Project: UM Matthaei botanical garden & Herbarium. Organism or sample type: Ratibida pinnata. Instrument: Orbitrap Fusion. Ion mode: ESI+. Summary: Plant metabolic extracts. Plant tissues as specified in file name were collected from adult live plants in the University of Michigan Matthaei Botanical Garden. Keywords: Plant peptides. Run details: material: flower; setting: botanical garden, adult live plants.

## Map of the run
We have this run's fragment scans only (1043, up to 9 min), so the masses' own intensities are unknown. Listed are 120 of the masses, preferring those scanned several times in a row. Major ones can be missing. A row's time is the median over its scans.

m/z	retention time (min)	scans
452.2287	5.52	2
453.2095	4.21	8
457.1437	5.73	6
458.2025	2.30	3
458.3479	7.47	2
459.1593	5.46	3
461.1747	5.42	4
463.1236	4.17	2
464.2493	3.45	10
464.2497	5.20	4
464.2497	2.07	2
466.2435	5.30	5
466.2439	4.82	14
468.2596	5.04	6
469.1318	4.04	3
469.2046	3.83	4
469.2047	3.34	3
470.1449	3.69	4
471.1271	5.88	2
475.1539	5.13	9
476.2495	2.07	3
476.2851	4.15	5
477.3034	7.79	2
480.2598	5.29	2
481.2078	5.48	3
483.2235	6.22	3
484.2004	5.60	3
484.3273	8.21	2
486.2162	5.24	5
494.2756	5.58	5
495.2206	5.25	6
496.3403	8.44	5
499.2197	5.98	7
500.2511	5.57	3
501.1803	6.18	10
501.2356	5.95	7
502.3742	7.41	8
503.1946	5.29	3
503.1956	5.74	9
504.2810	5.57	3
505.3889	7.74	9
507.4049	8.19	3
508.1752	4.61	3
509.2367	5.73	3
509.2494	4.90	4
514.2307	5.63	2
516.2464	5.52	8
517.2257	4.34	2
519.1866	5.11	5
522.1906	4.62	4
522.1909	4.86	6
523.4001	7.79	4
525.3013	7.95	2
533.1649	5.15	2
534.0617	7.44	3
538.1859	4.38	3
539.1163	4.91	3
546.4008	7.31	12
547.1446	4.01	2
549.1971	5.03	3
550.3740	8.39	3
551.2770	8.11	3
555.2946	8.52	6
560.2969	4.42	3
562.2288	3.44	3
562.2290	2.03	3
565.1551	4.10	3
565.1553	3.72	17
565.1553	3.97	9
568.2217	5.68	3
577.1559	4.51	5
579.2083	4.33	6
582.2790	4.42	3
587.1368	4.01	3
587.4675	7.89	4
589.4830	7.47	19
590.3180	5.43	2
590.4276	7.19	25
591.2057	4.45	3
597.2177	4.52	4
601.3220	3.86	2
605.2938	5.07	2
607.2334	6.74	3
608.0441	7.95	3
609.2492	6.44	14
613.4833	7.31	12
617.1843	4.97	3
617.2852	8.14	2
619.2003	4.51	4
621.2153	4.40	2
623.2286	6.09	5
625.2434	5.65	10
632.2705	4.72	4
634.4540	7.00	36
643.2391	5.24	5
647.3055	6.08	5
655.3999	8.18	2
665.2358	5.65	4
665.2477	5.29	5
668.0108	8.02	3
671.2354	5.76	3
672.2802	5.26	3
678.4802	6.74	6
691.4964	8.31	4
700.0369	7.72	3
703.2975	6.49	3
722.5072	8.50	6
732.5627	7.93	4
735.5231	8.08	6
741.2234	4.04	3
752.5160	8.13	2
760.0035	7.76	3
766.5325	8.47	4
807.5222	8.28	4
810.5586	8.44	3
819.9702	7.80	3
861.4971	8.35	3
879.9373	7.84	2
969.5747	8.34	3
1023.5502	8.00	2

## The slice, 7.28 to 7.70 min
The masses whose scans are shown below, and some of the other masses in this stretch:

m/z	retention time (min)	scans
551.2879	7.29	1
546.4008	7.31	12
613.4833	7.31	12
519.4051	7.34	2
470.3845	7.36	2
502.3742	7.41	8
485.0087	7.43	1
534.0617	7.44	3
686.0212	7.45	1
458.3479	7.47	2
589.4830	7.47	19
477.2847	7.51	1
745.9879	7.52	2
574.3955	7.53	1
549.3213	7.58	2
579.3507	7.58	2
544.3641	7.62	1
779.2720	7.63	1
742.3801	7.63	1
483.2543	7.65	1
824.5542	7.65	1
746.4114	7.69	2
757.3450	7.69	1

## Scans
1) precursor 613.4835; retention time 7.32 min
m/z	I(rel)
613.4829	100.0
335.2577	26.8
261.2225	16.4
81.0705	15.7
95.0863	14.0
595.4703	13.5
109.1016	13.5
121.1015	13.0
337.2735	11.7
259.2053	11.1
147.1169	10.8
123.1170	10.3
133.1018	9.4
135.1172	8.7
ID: Ion C39H65O5+, likely [M+H]+ of C39H64O5; structure open. (p = 0.96).
Peak formulas, by exact mass: 81.0705: C6H9+; 95.0863: C7H11+; 109.1016: C8H13+; 121.1015: C9H13+; 123.1170: C9H15+; 133.1018: C10H13+; 135.1172: C10H15+; 147.1169: C11H15+; 259.2053: C18H27O+; 261.2225: C18H29O+; 335.2577: C21H35O3+; 337.2735: C21H37O3+; 595.4703: C39H63O4+ (H2O lost); 613.4829: precursor

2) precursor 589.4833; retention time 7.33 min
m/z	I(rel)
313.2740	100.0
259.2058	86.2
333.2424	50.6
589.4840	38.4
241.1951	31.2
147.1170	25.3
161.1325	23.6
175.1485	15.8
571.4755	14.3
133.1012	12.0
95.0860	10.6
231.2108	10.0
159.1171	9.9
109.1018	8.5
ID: Ion C37H65O5+, likely [M+H]+ of C37H64O5; structure open. (p = 0.91).
Peak formulas, by exact mass: 95.0860: C7H11+; 109.1018: C8H13+; 133.1012: C10H13+; 147.1170: C11H15+; 159.1171: C12H15+; 161.1325: C12H17+; 175.1485: C13H19+; 231.2108: C17H27+; 241.1951: C18H25+; 259.2058: C18H27O+; 313.2740: C19H37O3+; 333.2424: C21H33O3+; 571.4755: C37H63O4+ (H2O lost); 589.4840: precursor

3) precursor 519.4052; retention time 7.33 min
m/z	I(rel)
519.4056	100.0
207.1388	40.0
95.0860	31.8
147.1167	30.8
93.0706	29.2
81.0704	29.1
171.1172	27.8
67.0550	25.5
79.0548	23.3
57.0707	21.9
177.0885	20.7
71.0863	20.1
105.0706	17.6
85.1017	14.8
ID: Best ion formula, uncertain: C32H55O5+. (p = 0.85).
Peak formulas, by exact mass: 57.0707: C4H9+; 67.0550: C5H7+; 71.0863: C5H11+; 79.0548: C6H7+; 81.0704: C6H9+; 85.1017: C6H13+; 93.0706: C7H9+; 95.0860: C7H11+; 105.0706: C8H9+; 147.1167: C11H15+; 171.1172: C13H15+; 207.1388: C13H19O2+; 519.4056: precursor

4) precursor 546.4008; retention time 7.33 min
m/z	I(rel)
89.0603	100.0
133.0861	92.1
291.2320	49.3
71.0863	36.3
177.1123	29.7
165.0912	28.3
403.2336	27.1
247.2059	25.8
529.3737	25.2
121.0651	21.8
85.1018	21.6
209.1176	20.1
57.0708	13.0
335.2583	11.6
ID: [M+NH4]+ of C29H52O8; a weak lead is CCCCCCCCCc1ccc(OCCOCCOCCOCCOCCOCCOCCO)cc1 or something close to it. (p = 0.52).
Structure candidates for C29H52O8 [M+NH4]+, most likely first: 22% CCCCCCCCCc1ccc(OCCOCCOCCOCCOCCOCCOCCO)cc1; 18% CCCCCCC(C)(C)c1ccc(OCCOCCOCCOCCOCCOCCOCCO)cc1; 60% not listed
Peak formulas, by exact mass: 57.0708: C4H9+; 71.0863: C5H11+; 85.1018: C6H13+; 121.0651: C8H9O+; 165.0912: C10H13O2+; 209.1176: C12H17O3+; 247.2059: C17H27O+; 291.2320: C19H31O2+; 403.2336: C20H35O8+ (C9H21N lost); 529.3737: C29H53O8+ (NH3 lost)

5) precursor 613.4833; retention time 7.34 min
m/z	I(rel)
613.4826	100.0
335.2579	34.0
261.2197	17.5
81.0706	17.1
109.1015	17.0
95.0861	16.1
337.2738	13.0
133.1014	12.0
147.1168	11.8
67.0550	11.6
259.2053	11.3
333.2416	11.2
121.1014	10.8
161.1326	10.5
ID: Ion C39H65O5+, likely [M+H]+ of C39H64O5; structure open. (p = 0.97). Likely class: Glycerolipids.
Peak formulas, by exact mass: 67.0550: C5H7+; 81.0706: C6H9+; 95.0861: C7H11+; 109.1015: C8H13+; 121.1014: C9H13+; 133.1014: C10H13+; 147.1168: C11H15+; 161.1326: C12H17+; 259.2053: C18H27O+; 333.2416: C21H33O3+; 335.2579: C21H35O3+; 337.2738: C21H37O3+; 613.4826: precursor

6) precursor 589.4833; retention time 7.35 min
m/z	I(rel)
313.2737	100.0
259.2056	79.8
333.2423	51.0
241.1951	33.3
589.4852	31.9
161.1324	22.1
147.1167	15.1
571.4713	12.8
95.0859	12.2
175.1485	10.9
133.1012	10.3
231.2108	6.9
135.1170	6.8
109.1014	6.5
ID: Composition C37H65O5+; not identified further. (p = 0.99).
Peak formulas, by exact mass: 95.0859: C7H11+; 109.1014: C8H13+; 133.1012: C10H13+; 135.1170: C10H15+; 147.1167: C11H15+; 161.1324: C12H17+; 175.1485: C13H19+; 231.2108: C17H27+; 241.1951: C18H25+; 259.2056: C18H27O+; 313.2737: C19H37O3+; 333.2423: C21H33O3+; 571.4713: C37H63O4+ (H2O lost); 589.4852: precursor

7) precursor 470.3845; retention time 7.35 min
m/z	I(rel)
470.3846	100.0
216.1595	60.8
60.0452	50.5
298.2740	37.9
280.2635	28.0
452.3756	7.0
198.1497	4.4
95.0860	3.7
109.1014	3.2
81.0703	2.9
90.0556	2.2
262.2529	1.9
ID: A weak lead: Cer 27:2;O4, C27H51NO5, [M+H]+. (p = 0.57).
Peak formulas, by exact mass: 60.0452: C2H6NO+; 81.0703: C6H9+; 95.0860: C7H11+; 109.1014: C8H13+; 198.1497: C11H20NO2+; 216.1595: C11H22NO3+; 280.2635: C18H34NO+ (C9H18O4 lost); 298.2740: C18H36NO2+ (C9H16O3 lost); 452.3756: C27H50NO4+ (H2O lost); 470.3846: precursor

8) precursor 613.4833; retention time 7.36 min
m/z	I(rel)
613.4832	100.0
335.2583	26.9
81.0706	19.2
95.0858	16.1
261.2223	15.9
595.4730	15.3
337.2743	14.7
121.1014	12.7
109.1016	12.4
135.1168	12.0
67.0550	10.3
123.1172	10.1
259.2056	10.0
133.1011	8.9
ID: Ion C39H65O5+, likely [M+H]+ of C39H64O5; structure open. (p = 0.97). Likely class: Glycerolipids.
Peak formulas, by exact mass: 67.0550: C5H7+; 81.0706: C6H9+; 95.0858: C7H11+; 109.1016: C8H13+; 121.1014: C9H13+; 123.1172: C9H15+; 133.1011: C10H13+; 135.1168: C10H15+; 259.2056: C18H27O+; 261.2223: C18H29O+; 335.2583: C21H35O3+; 337.2743: C21H37O3+; 595.4730: C39H63O4+ (H2O lost); 613.4832: precursor

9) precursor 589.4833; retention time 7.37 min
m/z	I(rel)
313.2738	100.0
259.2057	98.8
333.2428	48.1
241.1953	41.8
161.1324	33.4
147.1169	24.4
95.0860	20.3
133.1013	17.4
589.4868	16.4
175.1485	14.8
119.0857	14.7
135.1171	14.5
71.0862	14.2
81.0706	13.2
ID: Composition C37H65O5+; not identified further. (p = 0.99).
Peak formulas, by exact mass: 71.0862: C5H11+; 81.0706: C6H9+; 95.0860: C7H11+; 119.0857: C9H11+; 133.1013: C10H13+; 135.1171: C10H15+; 147.1169: C11H15+; 161.1324: C12H17+; 175.1485: C13H19+; 241.1953: C18H25+; 259.2057: C18H27O+; 313.2738: C19H37O3+; 333.2428: C21H33O3+; 589.4868: precursor

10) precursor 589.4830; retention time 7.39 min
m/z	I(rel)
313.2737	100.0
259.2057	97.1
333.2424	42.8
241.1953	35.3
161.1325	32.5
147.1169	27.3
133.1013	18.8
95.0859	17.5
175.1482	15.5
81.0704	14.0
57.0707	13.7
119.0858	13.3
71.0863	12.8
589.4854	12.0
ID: Composition C37H65O5+; not identified further. (p = 0.99).
Peak formulas, by exact mass: 57.0707: C4H9+; 71.0863: C5H11+; 81.0704: C6H9+; 95.0859: C7H11+; 119.0858: C9H11+; 133.1013: C10H13+; 147.1169: C11H15+; 161.1325: C12H17+; 175.1482: C13H19+; 241.1953: C18H25+; 259.2057: C18H27O+; 313.2737: C19H37O3+; 333.2424: C21H33O3+; 589.4854: precursor

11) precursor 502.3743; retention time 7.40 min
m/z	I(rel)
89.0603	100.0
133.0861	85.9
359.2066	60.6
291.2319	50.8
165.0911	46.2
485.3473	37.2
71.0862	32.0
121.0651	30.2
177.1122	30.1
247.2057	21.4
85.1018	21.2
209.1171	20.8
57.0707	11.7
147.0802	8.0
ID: Ion C27H52NO7+, likely [M+NH4]+ of C27H48O7; structure open. (p = 0.99).
Structure candidates for C27H48O7 [M+NH4]+, most likely first: 21% CCCCCCC(C)(C)c1ccc(OCCOCCOCCOCCOCCOCCO)cc1; 14% CCCCCCCCCc1ccc(OCCOCCOCCOCCOCCOCCO)cc1; 65% not listed
Peak formulas, by exact mass: 57.0707: C4H9+; 71.0862: C5H11+; 85.1018: C6H13+; 121.0651: C8H9O+; 147.0802: C10H11O+; 165.0911: C10H13O2+; 209.1171: C12H17O3+; 247.2057: C17H27O+; 359.2066: C18H31O7+ (C9H21N lost); 485.3473: C27H49O7+ (NH3 lost)

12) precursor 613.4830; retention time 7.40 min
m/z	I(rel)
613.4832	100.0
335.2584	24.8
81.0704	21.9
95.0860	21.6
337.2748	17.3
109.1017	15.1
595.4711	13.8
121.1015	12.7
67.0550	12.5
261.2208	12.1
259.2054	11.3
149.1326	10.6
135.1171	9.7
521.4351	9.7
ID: Ion C39H65O5+, likely [M+H]+ of C39H64O5; structure open. (p = 0.96).
Peak formulas, by exact mass: 67.0550: C5H7+; 81.0704: C6H9+; 95.0860: C7H11+; 109.1017: C8H13+; 121.1015: C9H13+; 135.1171: C10H15+; 149.1326: C11H17+; 259.2054: C18H27O+; 261.2208: C18H29O+; 335.2584: C21H35O3+; 337.2748: C21H37O3+; 521.4351: C36H57O2+ (C3H8O3 lost); 595.4711: C39H63O4+ (H2O lost); 613.4832: precursor

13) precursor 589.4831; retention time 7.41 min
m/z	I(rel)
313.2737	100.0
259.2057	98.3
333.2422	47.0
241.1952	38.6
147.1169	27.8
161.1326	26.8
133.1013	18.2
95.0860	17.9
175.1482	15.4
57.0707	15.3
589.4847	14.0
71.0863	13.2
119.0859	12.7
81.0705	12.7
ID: Composition C37H65O5+; not identified further. (p = 0.99). Likely class: Glycerolipids.
Peak formulas, by exact mass: 57.0707: C4H9+; 71.0863: C5H11+; 81.0705: C6H9+; 95.0860: C7H11+; 119.0859: C9H11+; 133.1013: C10H13+; 147.1169: C11H15+; 161.1326: C12H17+; 175.1482: C13H19+; 241.1952: C18H25+; 259.2057: C18H27O+; 313.2737: C19H37O3+; 333.2422: C21H33O3+; 589.4847: precursor

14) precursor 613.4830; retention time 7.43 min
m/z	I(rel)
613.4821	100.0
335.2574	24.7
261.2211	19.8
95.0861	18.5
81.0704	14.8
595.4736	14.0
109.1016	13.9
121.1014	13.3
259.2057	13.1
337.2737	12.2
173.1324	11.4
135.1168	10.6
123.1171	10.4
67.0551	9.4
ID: Ion C39H65O5+, likely [M+H]+ of C39H64O5; structure open. (p = 0.96). Likely class: Glycerolipids.
Peak formulas, by exact mass: 67.0551: C5H7+; 81.0704: C6H9+; 95.0861: C7H11+; 109.1016: C8H13+; 121.1014: C9H13+; 123.1171: C9H15+; 135.1168: C10H15+; 173.1324: C13H17+; 259.2057: C18H27O+; 261.2211: C18H29O+; 335.2574: C21H35O3+; 337.2737: C21H37O3+; 595.4736: C39H63O4+ (H2O lost); 613.4821: precursor

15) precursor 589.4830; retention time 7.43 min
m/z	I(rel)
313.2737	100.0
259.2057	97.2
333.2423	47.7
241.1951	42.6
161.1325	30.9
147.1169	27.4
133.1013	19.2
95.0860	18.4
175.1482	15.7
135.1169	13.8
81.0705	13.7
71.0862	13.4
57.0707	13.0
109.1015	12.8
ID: Composition C37H65O5+; not identified further. (p = 0.99).
Peak formulas, by exact mass: 57.0707: C4H9+; 71.0862: C5H11+; 81.0705: C6H9+; 95.0860: C7H11+; 109.1015: C8H13+; 133.1013: C10H13+; 135.1169: C10H15+; 147.1169: C11H15+; 161.1325: C12H17+; 175.1482: C13H19+; 241.1951: C18H25+; 259.2057: C18H27O+; 313.2737: C19H37O3+; 333.2423: C21H33O3+

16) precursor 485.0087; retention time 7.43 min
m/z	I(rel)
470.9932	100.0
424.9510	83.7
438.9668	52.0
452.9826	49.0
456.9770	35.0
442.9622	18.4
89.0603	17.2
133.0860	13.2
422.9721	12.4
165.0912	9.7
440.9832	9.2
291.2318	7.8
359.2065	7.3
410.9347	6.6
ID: Likely inorganic or metal-containing ion. (p = 0.80)

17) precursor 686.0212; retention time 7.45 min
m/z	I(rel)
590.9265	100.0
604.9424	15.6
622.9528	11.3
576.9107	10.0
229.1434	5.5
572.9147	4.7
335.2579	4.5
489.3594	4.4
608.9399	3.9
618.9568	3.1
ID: Likely inorganic or metal-containing ion. (p = 0.80)

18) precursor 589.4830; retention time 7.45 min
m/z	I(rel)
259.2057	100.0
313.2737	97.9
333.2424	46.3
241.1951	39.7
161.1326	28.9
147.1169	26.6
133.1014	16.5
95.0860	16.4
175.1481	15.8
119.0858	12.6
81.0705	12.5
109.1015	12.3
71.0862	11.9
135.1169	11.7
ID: Composition C37H65O5+; not identified further. (p = 0.99).
Peak formulas, by exact mass: 71.0862: C5H11+; 81.0705: C6H9+; 95.0860: C7H11+; 109.1015: C8H13+; 119.0858: C9H11+; 133.1014: C10H13+; 135.1169: C10H15+; 147.1169: C11H15+; 161.1326: C12H17+; 175.1481: C13H19+; 241.1951: C18H25+; 259.2057: C18H27O+; 313.2737: C19H37O3+; 333.2424: C21H33O3+

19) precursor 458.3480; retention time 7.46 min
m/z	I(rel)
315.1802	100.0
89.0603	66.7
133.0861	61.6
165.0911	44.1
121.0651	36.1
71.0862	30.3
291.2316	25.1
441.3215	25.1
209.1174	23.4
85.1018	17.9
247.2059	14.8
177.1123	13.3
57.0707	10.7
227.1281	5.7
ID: Ion C25H48NO6+, likely [M+NH4]+ of C25H44O6; structure open. (p = 0.99).
Structure candidates for C25H44O6 [M+NH4]+, most likely first: 28% CCCCCCC(C)(C)c1ccc(OCCOCCOCCOCCOCCO)cc1; 14% CCCCCCCCCc1ccc(OCCOCCOCCOCCOCCO)cc1; 58% not listed
Peak formulas, by exact mass: 57.0707: C4H9+; 71.0862: C5H11+; 85.1018: C6H13+; 121.0651: C8H9O+; 165.0911: C10H13O2+; 209.1174: C12H17O3+; 227.1281: C12H19O4+; 247.2059: C17H27O+; 315.1802: C16H27O6+ (C9H21N lost); 441.3215: C25H45O6+ (NH3 lost)

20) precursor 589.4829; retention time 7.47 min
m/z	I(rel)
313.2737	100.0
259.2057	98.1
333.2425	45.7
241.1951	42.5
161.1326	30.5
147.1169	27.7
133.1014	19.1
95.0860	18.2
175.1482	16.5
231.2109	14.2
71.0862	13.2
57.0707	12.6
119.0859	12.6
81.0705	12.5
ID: Composition C37H65O5+; not identified further. (p = 0.99).
Peak formulas, by exact mass: 57.0707: C4H9+; 71.0862: C5H11+; 81.0705: C6H9+; 95.0860: C7H11+; 119.0859: C9H11+; 133.1014: C10H13+; 147.1169: C11H15+; 161.1326: C12H17+; 175.1482: C13H19+; 231.2109: C17H27+; 241.1951: C18H25+; 259.2057: C18H27O+; 313.2737: C19H37O3+; 333.2425: C21H33O3+

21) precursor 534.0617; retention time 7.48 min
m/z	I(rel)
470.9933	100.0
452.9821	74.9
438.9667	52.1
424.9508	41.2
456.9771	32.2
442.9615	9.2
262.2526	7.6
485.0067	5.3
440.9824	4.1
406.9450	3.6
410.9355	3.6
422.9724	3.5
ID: Likely inorganic or metal-containing ion. (p = 0.80)

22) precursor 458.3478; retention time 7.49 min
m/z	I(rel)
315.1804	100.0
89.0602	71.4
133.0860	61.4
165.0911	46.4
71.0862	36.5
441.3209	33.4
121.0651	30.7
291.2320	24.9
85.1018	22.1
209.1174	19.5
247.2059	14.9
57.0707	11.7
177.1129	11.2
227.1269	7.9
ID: Ion C25H48NO6+, likely [M+NH4]+ of C25H44O6; structure open. (p = 0.99).
Structure candidates for C25H44O6 [M+NH4]+, most likely first: 28% CCCCCCC(C)(C)c1ccc(OCCOCCOCCOCCOCCO)cc1; 14% CCCCCCCCCc1ccc(OCCOCCOCCOCCOCCO)cc1; 58% not listed
Peak formulas, by exact mass: 57.0707: C4H9+; 71.0862: C5H11+; 85.1018: C6H13+; 121.0651: C8H9O+; 165.0911: C10H13O2+; 209.1174: C12H17O3+; 227.1269: C12H19O4+; 247.2059: C17H27O+; 315.1804: C16H27O6+ (C9H21N lost); 441.3209: C25H45O6+ (NH3 lost)

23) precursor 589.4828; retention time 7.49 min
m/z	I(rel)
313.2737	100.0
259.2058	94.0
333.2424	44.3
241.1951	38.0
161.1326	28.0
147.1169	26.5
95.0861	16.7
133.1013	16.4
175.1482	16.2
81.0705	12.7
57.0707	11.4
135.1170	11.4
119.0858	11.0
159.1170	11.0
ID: Composition C37H65O5+; not identified further. (p = 0.99). Likely class: Glycerolipids.
Peak formulas, by exact mass: 57.0707: C4H9+; 81.0705: C6H9+; 95.0861: C7H11+; 119.0858: C9H11+; 133.1013: C10H13+; 135.1170: C10H15+; 147.1169: C11H15+; 159.1170: C12H15+; 161.1326: C12H17+; 175.1482: C13H19+; 241.1951: C18H25+; 259.2058: C18H27O+; 313.2737: C19H37O3+; 333.2424: C21H33O3+

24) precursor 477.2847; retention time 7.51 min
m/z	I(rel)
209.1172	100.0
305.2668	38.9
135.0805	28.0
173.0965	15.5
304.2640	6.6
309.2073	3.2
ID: Ion C27H41O7+, likely [M+H]+ of C27H40O7; structure open. (p = 0.96).
Structure candidates for C27H40O7 [M+H]+, most likely first: 49% CCCCOCCOCC(O)COc1ccc(C(C)(C)c2ccc(OCC(O)CO)cc2)cc1; 51% not listed
Peak formulas, by exact mass: 135.0805: C9H11O+; 173.0965: C12H13O+; 209.1172: C12H17O3+

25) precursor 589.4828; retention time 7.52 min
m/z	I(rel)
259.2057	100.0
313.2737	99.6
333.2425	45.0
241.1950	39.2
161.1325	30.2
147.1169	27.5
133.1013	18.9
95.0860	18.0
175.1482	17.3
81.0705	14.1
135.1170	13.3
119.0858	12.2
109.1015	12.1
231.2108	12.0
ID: Composition C37H65O5+; not identified further. (p = 0.99).
Peak formulas, by exact mass: 81.0705: C6H9+; 95.0860: C7H11+; 109.1015: C8H13+; 119.0858: C9H11+; 133.1013: C10H13+; 135.1170: C10H15+; 147.1169: C11H15+; 161.1325: C12H17+; 175.1482: C13H19+; 231.2108: C17H27+; 241.1950: C18H25+; 259.2057: C18H27O+; 313.2737: C19H37O3+; 333.2425: C21H33O3+

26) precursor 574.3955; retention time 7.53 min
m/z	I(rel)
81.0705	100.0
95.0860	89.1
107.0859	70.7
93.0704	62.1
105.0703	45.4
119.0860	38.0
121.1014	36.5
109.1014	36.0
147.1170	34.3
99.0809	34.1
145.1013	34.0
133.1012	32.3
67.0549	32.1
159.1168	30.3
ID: Ranked ion formulas (unconfirmed): C30H56NO9+, score 0.75. If C30H56NO9+: peaks explained: 159.1168 C12H15+, 147.1170 C11H15+, 145.1013 C11H13+, 133.1012 C10H13+, 121.1014 C9H13+, 119.0860 C9H11+, 109.1014 C8H13+, 107.0859 C8H11+, 105.0703 C8H9+, 99.0809 C6H11O+, 95.0860 C7H11+, 93.0704 C7H9+, 81.0705 C6H9+, 67.0549 C5H7+.

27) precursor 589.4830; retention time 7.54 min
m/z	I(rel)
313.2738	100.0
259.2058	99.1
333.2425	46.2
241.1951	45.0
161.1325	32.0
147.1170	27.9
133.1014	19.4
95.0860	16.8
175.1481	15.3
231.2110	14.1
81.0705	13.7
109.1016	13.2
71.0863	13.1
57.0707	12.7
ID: Composition C37H65O5+; not identified further. (p = 0.99).
Peak formulas, by exact mass: 57.0707: C4H9+; 71.0863: C5H11+; 81.0705: C6H9+; 95.0860: C7H11+; 109.1016: C8H13+; 133.1014: C10H13+; 147.1170: C11H15+; 161.1325: C12H17+; 175.1481: C13H19+; 231.2110: C17H27+; 241.1951: C18H25+; 259.2058: C18H27O+; 313.2738: C19H37O3+; 333.2425: C21H33O3+

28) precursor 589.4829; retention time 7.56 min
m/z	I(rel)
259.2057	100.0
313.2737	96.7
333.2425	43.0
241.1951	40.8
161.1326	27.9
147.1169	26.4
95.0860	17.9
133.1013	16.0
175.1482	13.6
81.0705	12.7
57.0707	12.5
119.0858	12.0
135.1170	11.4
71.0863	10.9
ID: Composition C37H65O5+; not identified further. (p = 0.99).
Peak formulas, by exact mass: 57.0707: C4H9+; 71.0863: C5H11+; 81.0705: C6H9+; 95.0860: C7H11+; 119.0858: C9H11+; 133.1013: C10H13+; 135.1170: C10H15+; 147.1169: C11H15+; 161.1326: C12H17+; 175.1482: C13H19+; 241.1951: C18H25+; 259.2057: C18H27O+; 313.2737: C19H37O3+; 333.2425: C21H33O3+

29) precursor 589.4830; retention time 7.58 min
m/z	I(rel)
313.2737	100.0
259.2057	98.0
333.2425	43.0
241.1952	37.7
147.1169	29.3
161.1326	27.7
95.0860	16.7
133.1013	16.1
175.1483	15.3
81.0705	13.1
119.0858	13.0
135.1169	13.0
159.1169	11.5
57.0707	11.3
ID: Composition C37H65O5+; not identified further. (p = 0.99).
Peak formulas, by exact mass: 57.0707: C4H9+; 81.0705: C6H9+; 95.0860: C7H11+; 119.0858: C9H11+; 133.1013: C10H13+; 135.1169: C10H15+; 147.1169: C11H15+; 159.1169: C12H15+; 161.1326: C12H17+; 175.1483: C13H19+; 241.1952: C18H25+; 259.2057: C18H27O+; 313.2737: C19H37O3+; 333.2425: C21H33O3+

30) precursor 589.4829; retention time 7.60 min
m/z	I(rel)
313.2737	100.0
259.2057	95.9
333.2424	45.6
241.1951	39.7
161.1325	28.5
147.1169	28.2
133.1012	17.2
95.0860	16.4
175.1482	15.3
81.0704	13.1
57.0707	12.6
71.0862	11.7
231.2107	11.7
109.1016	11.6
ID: Composition C37H65O5+; not identified further. (p = 0.99).
Peak formulas, by exact mass: 57.0707: C4H9+; 71.0862: C5H11+; 81.0704: C6H9+; 95.0860: C7H11+; 109.1016: C8H13+; 133.1012: C10H13+; 147.1169: C11H15+; 161.1325: C12H17+; 175.1482: C13H19+; 231.2107: C17H27+; 241.1951: C18H25+; 259.2057: C18H27O+; 313.2737: C19H37O3+; 333.2424: C21H33O3+

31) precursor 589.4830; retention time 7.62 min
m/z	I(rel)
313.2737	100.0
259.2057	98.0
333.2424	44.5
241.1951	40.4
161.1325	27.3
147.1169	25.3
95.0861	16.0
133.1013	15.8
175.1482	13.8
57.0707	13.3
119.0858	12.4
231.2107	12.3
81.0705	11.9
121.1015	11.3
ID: Composition C37H65O5+; not identified further. (p = 0.99).
Peak formulas, by exact mass: 57.0707: C4H9+; 81.0705: C6H9+; 95.0861: C7H11+; 119.0858: C9H11+; 121.1015: C9H13+; 133.1013: C10H13+; 147.1169: C11H15+; 161.1325: C12H17+; 175.1482: C13H19+; 231.2107: C17H27+; 241.1951: C18H25+; 259.2057: C18H27O+; 313.2737: C19H37O3+; 333.2424: C21H33O3+

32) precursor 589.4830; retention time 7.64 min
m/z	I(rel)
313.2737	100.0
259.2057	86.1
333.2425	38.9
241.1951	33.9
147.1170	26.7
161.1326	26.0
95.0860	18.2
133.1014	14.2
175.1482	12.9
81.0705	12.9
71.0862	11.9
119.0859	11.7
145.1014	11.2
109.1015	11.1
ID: Composition C37H65O5+; not identified further. (p = 0.99). Likely class: Glycerolipids.
Peak formulas, by exact mass: 71.0862: C5H11+; 81.0705: C6H9+; 95.0860: C7H11+; 109.1015: C8H13+; 119.0859: C9H11+; 133.1014: C10H13+; 145.1014: C11H13+; 147.1170: C11H15+; 161.1326: C12H17+; 175.1482: C13H19+; 241.1951: C18H25+; 259.2057: C18H27O+; 313.2737: C19H37O3+; 333.2425: C21H33O3+

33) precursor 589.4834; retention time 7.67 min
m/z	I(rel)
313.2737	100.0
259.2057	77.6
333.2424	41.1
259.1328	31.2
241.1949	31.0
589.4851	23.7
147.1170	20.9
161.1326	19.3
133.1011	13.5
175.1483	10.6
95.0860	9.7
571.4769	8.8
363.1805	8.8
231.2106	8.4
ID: Ion C37H65O5+, likely [M+H]+ of C37H64O5; structure open. (p = 0.90).
Peak formulas, by exact mass: 95.0860: C7H11+; 133.1011: C10H13+; 147.1170: C11H15+; 161.1326: C12H17+; 175.1483: C13H19+; 231.2106: C17H27+; 241.1949: C18H25+; 259.1328: C16H19O3+; 259.2057: C18H27O+; 313.2737: C19H37O3+; 333.2424: C21H33O3+; 589.4851: precursor

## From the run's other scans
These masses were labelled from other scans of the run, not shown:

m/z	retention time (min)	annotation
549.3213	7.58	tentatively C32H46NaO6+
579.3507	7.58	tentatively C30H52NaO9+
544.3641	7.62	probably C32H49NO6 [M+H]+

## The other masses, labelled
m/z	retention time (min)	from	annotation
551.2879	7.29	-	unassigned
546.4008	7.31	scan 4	tentatively CCCCCCCCCc1ccc(OCCOCCOCCOCCOCCOCCOCCO)cc1 or an isomer, C29H52O8 [M+NH4]+, usually a lab contaminant
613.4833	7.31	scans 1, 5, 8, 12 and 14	probably C39H64O5 [M+H]+
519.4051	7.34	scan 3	tentatively C32H55O5+
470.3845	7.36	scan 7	tentatively Cer 27:2;O4, C27H51NO5 [M+H]+
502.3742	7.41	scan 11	probably C27H48O7 [M+NH4]+, in a PEG-type series, so probably a contaminant
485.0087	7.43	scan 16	probably an inorganic or metal-containing ion
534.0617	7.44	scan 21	probably an inorganic or metal-containing ion
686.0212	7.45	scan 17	probably an inorganic or metal-containing ion
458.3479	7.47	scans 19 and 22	probably C25H44O6 [M+NH4]+, in a PEG-type series, so probably a contaminant
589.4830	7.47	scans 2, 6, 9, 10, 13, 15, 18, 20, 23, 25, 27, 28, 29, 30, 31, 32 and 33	probably C37H64O5 [M+H]+
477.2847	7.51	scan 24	probably C27H40O7 [M+H]+
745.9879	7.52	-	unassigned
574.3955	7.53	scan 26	unassigned
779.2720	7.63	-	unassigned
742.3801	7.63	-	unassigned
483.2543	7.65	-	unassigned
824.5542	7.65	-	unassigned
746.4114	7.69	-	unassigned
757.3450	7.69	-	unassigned